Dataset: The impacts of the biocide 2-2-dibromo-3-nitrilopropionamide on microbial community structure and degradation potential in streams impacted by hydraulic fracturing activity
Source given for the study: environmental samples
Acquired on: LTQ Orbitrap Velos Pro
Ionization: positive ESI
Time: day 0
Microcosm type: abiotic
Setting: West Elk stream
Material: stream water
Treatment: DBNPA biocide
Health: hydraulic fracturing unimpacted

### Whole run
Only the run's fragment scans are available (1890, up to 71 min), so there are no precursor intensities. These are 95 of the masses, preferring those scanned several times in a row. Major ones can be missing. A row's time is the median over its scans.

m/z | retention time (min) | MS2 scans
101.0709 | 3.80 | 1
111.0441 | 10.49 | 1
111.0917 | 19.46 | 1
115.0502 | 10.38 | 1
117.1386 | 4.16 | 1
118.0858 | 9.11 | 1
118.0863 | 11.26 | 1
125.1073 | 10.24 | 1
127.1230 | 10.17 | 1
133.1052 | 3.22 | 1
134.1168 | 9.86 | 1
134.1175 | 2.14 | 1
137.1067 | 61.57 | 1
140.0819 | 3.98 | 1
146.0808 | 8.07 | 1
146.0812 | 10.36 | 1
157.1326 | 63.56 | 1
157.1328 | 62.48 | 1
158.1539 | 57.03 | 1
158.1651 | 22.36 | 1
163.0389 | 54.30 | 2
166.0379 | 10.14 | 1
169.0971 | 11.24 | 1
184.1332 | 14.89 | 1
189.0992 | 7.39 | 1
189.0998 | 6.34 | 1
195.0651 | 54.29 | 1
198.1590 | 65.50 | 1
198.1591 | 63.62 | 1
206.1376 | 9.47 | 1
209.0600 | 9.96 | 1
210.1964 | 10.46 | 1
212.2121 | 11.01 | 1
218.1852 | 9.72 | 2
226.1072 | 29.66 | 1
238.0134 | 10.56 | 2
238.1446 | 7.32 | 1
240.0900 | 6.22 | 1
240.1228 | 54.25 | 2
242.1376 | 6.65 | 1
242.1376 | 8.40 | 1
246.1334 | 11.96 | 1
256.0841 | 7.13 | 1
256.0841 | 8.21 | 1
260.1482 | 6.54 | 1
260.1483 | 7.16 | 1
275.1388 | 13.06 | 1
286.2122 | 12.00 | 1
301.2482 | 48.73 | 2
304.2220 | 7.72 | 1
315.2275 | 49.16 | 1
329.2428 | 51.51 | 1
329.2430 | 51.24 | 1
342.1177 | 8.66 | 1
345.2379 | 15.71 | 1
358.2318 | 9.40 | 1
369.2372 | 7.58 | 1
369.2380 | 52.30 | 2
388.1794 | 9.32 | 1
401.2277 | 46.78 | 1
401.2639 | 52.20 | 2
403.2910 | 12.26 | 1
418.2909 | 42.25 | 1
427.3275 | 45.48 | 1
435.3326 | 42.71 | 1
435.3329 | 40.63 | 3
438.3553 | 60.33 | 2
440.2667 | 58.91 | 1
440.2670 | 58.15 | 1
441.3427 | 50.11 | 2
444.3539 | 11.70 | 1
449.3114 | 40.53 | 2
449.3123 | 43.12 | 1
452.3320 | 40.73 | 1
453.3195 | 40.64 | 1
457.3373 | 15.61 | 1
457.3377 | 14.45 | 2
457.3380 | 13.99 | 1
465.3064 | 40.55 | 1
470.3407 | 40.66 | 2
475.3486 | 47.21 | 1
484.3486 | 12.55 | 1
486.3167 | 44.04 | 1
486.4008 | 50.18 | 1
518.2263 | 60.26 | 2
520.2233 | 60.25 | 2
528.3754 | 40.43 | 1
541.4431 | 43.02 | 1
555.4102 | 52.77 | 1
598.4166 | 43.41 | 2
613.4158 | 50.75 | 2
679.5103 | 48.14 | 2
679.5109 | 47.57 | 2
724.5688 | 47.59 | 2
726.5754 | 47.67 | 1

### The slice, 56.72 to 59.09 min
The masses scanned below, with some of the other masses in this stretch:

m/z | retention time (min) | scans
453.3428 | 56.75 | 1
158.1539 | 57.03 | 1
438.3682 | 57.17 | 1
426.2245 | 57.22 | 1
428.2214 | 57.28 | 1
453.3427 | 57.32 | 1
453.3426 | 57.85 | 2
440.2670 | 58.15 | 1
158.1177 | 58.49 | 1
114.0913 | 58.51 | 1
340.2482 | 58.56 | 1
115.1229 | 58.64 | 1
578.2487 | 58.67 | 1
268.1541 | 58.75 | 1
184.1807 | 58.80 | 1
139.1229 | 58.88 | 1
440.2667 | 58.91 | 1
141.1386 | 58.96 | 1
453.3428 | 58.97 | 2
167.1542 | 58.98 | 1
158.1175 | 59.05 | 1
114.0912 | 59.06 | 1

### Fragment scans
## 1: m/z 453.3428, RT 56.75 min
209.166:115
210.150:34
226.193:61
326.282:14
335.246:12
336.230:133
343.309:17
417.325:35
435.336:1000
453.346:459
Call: [M+H]+ of C24H44N4O4; best candidate, uncertain: O=C1CCCCC(=O)NCCCCCCNC(=O)CCCCC(=O)NCCCCCCN1. Estimated probability 0.64. Likely class: Lactams.
Annotated peaks:
- 453.346: C24H45N4O4+ precursor
- 435.336: C24H43N4O3+ loss of H2O
- 209.166: C12H21N2O+
Possible structures for C24H44N4O4 [M+H]+ (probability):
- O=C1CCCCC(=O)NCCCCCCNC(=O)CCCCC(=O)NCCCCCCN1: 0.64
- O=C1CCCCCNC(=O)CCCCCNC(=O)CCCCCNC(=O)CCCCCN1: 0.08
- something else: 0.28

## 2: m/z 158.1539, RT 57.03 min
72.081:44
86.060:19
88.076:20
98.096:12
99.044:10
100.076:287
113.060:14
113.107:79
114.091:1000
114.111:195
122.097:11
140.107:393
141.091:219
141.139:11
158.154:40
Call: C9H20NO+; most likely C9H19NO as [M+H]+. No structure assigned. Estimated probability 0.95.
Annotated peaks:
- 158.154: C9H20NO+ precursor
- 114.091: C6H12NO+ loss of C3H8
- 100.076: C5H10NO+ loss of C4H10
- 72.081: C4H10N+ loss of C5H10O

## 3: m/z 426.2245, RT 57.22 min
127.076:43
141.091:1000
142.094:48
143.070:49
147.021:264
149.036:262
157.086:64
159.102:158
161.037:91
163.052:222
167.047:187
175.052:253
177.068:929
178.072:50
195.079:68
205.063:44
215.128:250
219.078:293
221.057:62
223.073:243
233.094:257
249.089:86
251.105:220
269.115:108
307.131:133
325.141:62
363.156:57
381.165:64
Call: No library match. Tentative formulas, best first: C18H37NO8P+ 0.14.

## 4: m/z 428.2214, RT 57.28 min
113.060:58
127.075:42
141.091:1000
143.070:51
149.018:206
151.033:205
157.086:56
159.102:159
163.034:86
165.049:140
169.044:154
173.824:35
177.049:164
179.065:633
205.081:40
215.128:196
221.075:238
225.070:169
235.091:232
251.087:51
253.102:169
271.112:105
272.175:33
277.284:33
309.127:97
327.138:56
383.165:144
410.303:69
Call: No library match. Tentative formulas, best first: C20H34N3O5S+ 0.13. Neutral losses: C2H7N to 383.165.

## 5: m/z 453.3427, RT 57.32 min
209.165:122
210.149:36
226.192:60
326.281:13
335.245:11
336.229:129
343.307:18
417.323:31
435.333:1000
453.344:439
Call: [M+H]+ of C24H44N4O4; best candidate, uncertain: O=C1CCCCC(=O)NCCCCCCNC(=O)CCCCC(=O)NCCCCCCN1. Estimated probability 0.64. Likely class: Lactams.
Annotated peaks:
- 453.344: C24H45N4O4+ precursor
- 435.333: C24H43N4O3+ loss of H2O
- 336.229: C18H30N3O3+
- 226.192: C12H24N3O+
- 209.165: C12H21N2O+
Possible structures for C24H44N4O4 [M+H]+ (probability):
- O=C1CCCCC(=O)NCCCCCCNC(=O)CCCCC(=O)NCCCCCCN1: 0.64
- O=C1CCCCCNC(=O)CCCCCNC(=O)CCCCCNC(=O)CCCCCN1: 0.08
- something else: 0.28

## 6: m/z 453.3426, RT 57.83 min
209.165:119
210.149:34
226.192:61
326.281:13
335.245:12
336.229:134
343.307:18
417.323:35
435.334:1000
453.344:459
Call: [M+H]+ of C24H44N4O4; best candidate, uncertain: O=C1CCCCC(=O)NCCCCCCNC(=O)CCCCC(=O)NCCCCCCN1. Estimated probability 0.64. Likely class: Lactams.
Annotated peaks:
- 453.344: C24H45N4O4+ precursor
- 435.334: C24H43N4O3+ loss of H2O
- 336.229: C18H30N3O3+
- 226.192: C12H24N3O+
- 209.165: C12H21N2O+
Possible structures for C24H44N4O4 [M+H]+ (probability):
- O=C1CCCCC(=O)NCCCCCCNC(=O)CCCCC(=O)NCCCCCCN1: 0.64
- O=C1CCCCCNC(=O)CCCCCNC(=O)CCCCCNC(=O)CCCCCN1: 0.08
- something else: 0.28

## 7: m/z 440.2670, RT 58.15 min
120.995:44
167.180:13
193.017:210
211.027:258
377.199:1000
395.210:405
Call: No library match. Tentative formulas, best first: C20H42NO7S+ 0.58. If C20H42NO7S+: fragments: 395.210 C18H35O7S+, 377.199 C18H33O6S+, 211.027 C6H11O6S+, 193.017 C6H9O5S+, 120.995 C3H5O3S+. Neutral losses: C2H7N to 395.210.

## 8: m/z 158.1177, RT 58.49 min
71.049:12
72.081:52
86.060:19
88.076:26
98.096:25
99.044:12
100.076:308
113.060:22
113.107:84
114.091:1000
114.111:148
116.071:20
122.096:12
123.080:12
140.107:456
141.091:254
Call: C8H16NO2+; most likely C8H15NO2 as [M+H]+. No structure assigned. Estimated probability 0.88.
Annotated peaks:
- 141.091: C8H13O2+ loss of NH3
- 140.107: C8H14NO+ loss of H2O
- 114.091: C6H12NO+ loss of C2H4O
- 100.076: C5H10NO+ loss of C3H6O
- 72.081: C4H10N+ loss of C4H6O2

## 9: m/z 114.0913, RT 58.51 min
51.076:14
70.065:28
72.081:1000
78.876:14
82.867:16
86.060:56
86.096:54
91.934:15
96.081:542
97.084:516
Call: C6H12NO+; most likely C6H11NO as [M+H]+. No structure assigned. Estimated probability 0.96.
Annotated peaks:
- 96.081: C6H10N+ loss of H2O
- 86.096: C5H12N+ loss of CO
- 86.060: C4H8NO+ loss of C2H4
- 72.081: C4H10N+ loss of C2H2O

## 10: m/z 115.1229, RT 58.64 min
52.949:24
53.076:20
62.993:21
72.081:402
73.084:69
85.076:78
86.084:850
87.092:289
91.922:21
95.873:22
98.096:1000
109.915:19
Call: C6H15N2+; most likely C6H14N2 as [M+H]+. No structure assigned. Estimated probability 0.97.
Annotated peaks:
- 98.096: C6H12N+ loss of NH3
- 87.092: C4H11N2+ loss of C2H4
- 85.076: C4H9N2+ loss of C2H6
- 72.081: C4H10N+ loss of C2H5N

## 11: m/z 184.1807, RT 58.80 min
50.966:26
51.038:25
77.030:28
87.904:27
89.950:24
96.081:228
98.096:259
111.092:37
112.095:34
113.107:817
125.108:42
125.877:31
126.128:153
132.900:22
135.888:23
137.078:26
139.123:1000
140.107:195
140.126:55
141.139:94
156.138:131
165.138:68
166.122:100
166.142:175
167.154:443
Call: Composition C10H22N3+; not identified further. Estimated probability 1.00.
Annotated peaks:
- 167.154: C10H19N2+ loss of NH3
- 141.139: C8H17N2+ loss of C2H5N
- 139.123: C8H15N2+ loss of C2H7N
- 126.128: C8H16N+ loss of C2H6N2
- 125.108: C7H13N2+ loss of C3H9N
- 113.107: C6H13N2+ loss of C4H9N
- 98.096: C6H12N+ loss of C4H10N2
- 96.081: C6H10N+ loss of C4H12N2

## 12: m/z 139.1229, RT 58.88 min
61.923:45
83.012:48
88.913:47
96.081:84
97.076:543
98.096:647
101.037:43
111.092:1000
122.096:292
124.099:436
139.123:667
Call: Composition C8H15N2+; not identified further. Estimated probability 1.00.
Annotated peaks:
- 139.123: C8H15N2+ precursor
- 122.096: C8H12N+ loss of NH3
- 111.092: C6H11N2+ loss of C2H4
- 98.096: C6H12N+ loss of C2H3N
- 97.076: C5H9N2+ loss of C3H6
- 96.081: C6H10N+ loss of C2H5N

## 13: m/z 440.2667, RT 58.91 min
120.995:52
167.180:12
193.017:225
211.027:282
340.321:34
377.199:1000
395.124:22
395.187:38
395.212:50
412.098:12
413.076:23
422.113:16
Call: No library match. Tentative formulas, best first: C20H42NO7S+ 0.51. If C20H42NO7S+: assigned product ions: 395.212 C18H35O7S+, 377.199 C18H33O6S+, 211.027 C6H11O6S+, 193.017 C6H9O5S+, 120.995 C3H5O3S+.

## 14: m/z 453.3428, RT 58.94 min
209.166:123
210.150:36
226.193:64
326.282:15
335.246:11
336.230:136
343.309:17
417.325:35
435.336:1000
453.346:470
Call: [M+H]+ of C24H44N4O4; best candidate, uncertain: O=C1CCCCC(=O)NCCCCCCNC(=O)CCCCC(=O)NCCCCCCN1. Estimated probability 0.64. Likely class: Lactams.
Annotated peaks:
- 453.346: C24H45N4O4+ precursor
- 435.336: C24H43N4O3+ loss of H2O
- 209.166: C12H21N2O+
Possible structures for C24H44N4O4 [M+H]+ (probability):
- O=C1CCCCC(=O)NCCCCCCNC(=O)CCCCC(=O)NCCCCCCN1: 0.64
- O=C1CCCCCNC(=O)CCCCCNC(=O)CCCCCNC(=O)CCCCCN1: 0.08
- something else: 0.28

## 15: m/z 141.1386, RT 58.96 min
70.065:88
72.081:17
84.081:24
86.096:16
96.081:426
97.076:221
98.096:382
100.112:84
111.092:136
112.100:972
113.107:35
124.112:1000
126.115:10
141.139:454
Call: C8H17N2+; most likely C8H16N2 as [M+H]+. No structure assigned. Estimated probability 0.98.
Annotated peaks:
- 141.139: C8H17N2+ precursor
- 124.112: C8H14N+ loss of NH3
- 111.092: C6H11N2+ loss of C2H6
- 100.112: C6H14N+ loss of C2H3N
- 98.096: C6H12N+ loss of C2H5N
- 97.076: C5H9N2+ loss of C3H8
- 96.081: C6H10N+ loss of C2H7N
- 70.065: C4H8N+ loss of C4H9N

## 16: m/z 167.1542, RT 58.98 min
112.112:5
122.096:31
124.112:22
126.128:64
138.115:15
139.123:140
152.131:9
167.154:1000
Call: Composition C10H19N2+; not identified further. Estimated probability 1.00.
Annotated peaks:
- 167.154: C10H19N2+ precursor
- 139.123: C8H15N2+ loss of C2H4
- 126.128: C8H16N+ loss of C2H3N
- 124.112: C8H14N+ loss of C2H5N
- 122.096: C8H12N+ loss of C2H7N

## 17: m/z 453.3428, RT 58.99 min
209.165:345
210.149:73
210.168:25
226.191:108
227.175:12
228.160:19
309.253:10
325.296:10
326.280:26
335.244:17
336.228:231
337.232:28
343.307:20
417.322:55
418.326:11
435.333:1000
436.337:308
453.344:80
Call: Composition C24H45N4O4+; not identified further. Estimated probability 1.00. Likely class: Lactams.
Annotated peaks:
- 453.344: C24H45N4O4+ precursor
- 435.333: C24H43N4O3+ loss of H2O
- 417.322: C24H41N4O2+ loss of 2 H2O
- 336.228: C18H30N3O3+
- 226.191: C12H24N3O+
- 210.149: C12H20NO2+
- 209.165: C12H21N2O+

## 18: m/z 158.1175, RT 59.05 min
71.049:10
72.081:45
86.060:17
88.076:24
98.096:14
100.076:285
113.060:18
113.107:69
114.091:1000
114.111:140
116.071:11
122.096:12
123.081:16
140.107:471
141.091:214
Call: C8H16NO2+; most likely C8H15NO2 as [M+H]+. No structure assigned. Estimated probability 0.88.
Annotated peaks:
- 141.091: C8H13O2+ loss of NH3
- 140.107: C8H14NO+ loss of H2O
- 114.091: C6H12NO+ loss of C2H4O
- 100.076: C5H10NO+ loss of C3H6O
- 72.081: C4H10N+ loss of C4H6O2

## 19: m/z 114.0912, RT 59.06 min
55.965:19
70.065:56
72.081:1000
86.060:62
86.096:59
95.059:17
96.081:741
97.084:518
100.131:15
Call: C6H12NO+; most likely C6H11NO as [M+H]+. No structure assigned. Estimated probability 0.96.
Annotated peaks:
- 96.081: C6H10N+ loss of H2O
- 86.096: C5H12N+ loss of CO
- 86.060: C4H8NO+ loss of C2H4
- 72.081: C4H10N+ loss of C2H2O
- 70.065: C4H8N+ loss of C2H4O

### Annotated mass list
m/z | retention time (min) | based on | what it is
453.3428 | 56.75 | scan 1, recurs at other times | tentatively O=C1CCCCC(=O)NCCCCCCNC(=O)CCCCC(=O)NCCCCCCN1, C24H44N4O4 [M+H]+, usually a lab contaminant (perhaps background, or a peak's tail)
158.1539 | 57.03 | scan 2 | probably C9H19NO [M+H]+
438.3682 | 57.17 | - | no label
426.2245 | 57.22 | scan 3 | no label
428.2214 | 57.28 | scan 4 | no label
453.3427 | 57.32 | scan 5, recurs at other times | tentatively O=C1CCCCC(=O)NCCCCCCNC(=O)CCCCC(=O)NCCCCCCN1, C24H44N4O4 [M+H]+, usually a lab contaminant (perhaps background, or a peak's tail)
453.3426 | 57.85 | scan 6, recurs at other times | tentatively O=C1CCCCC(=O)NCCCCCCNC(=O)CCCCC(=O)NCCCCCCN1, C24H44N4O4 [M+H]+, usually a lab contaminant (perhaps background, or a peak's tail)
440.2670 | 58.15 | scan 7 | no label
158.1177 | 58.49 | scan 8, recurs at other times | probably C8H15NO2 [M+H]+ (perhaps background, or a peak's tail)
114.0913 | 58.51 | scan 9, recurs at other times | probably C6H11NO [M+H]+ (perhaps background, or a peak's tail)
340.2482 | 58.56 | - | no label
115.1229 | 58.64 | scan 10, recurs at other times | probably C6H14N2 [M+H]+ (perhaps background, or a peak's tail)
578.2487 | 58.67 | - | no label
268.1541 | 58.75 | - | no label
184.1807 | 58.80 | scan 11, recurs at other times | C10H22N3+ (perhaps background, or a peak's tail)
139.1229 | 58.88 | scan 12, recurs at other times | C8H15N2+ (perhaps background, or a peak's tail)
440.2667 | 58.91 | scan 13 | no label
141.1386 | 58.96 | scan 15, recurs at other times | probably C8H16N2 [M+H]+ (perhaps background, or a peak's tail)
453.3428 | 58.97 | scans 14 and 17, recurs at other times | tentatively O=C1CCCCC(=O)NCCCCCCNC(=O)CCCCC(=O)NCCCCCCN1, C24H44N4O4 [M+H]+, usually a lab contaminant (perhaps background, or a peak's tail)
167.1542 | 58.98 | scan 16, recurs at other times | C10H19N2+ (perhaps background, or a peak's tail)
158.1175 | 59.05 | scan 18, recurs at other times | probably C8H15NO2 [M+H]+ (perhaps background, or a peak's tail)
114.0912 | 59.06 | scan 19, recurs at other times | probably C6H11NO [M+H]+ (perhaps background, or a peak's tail)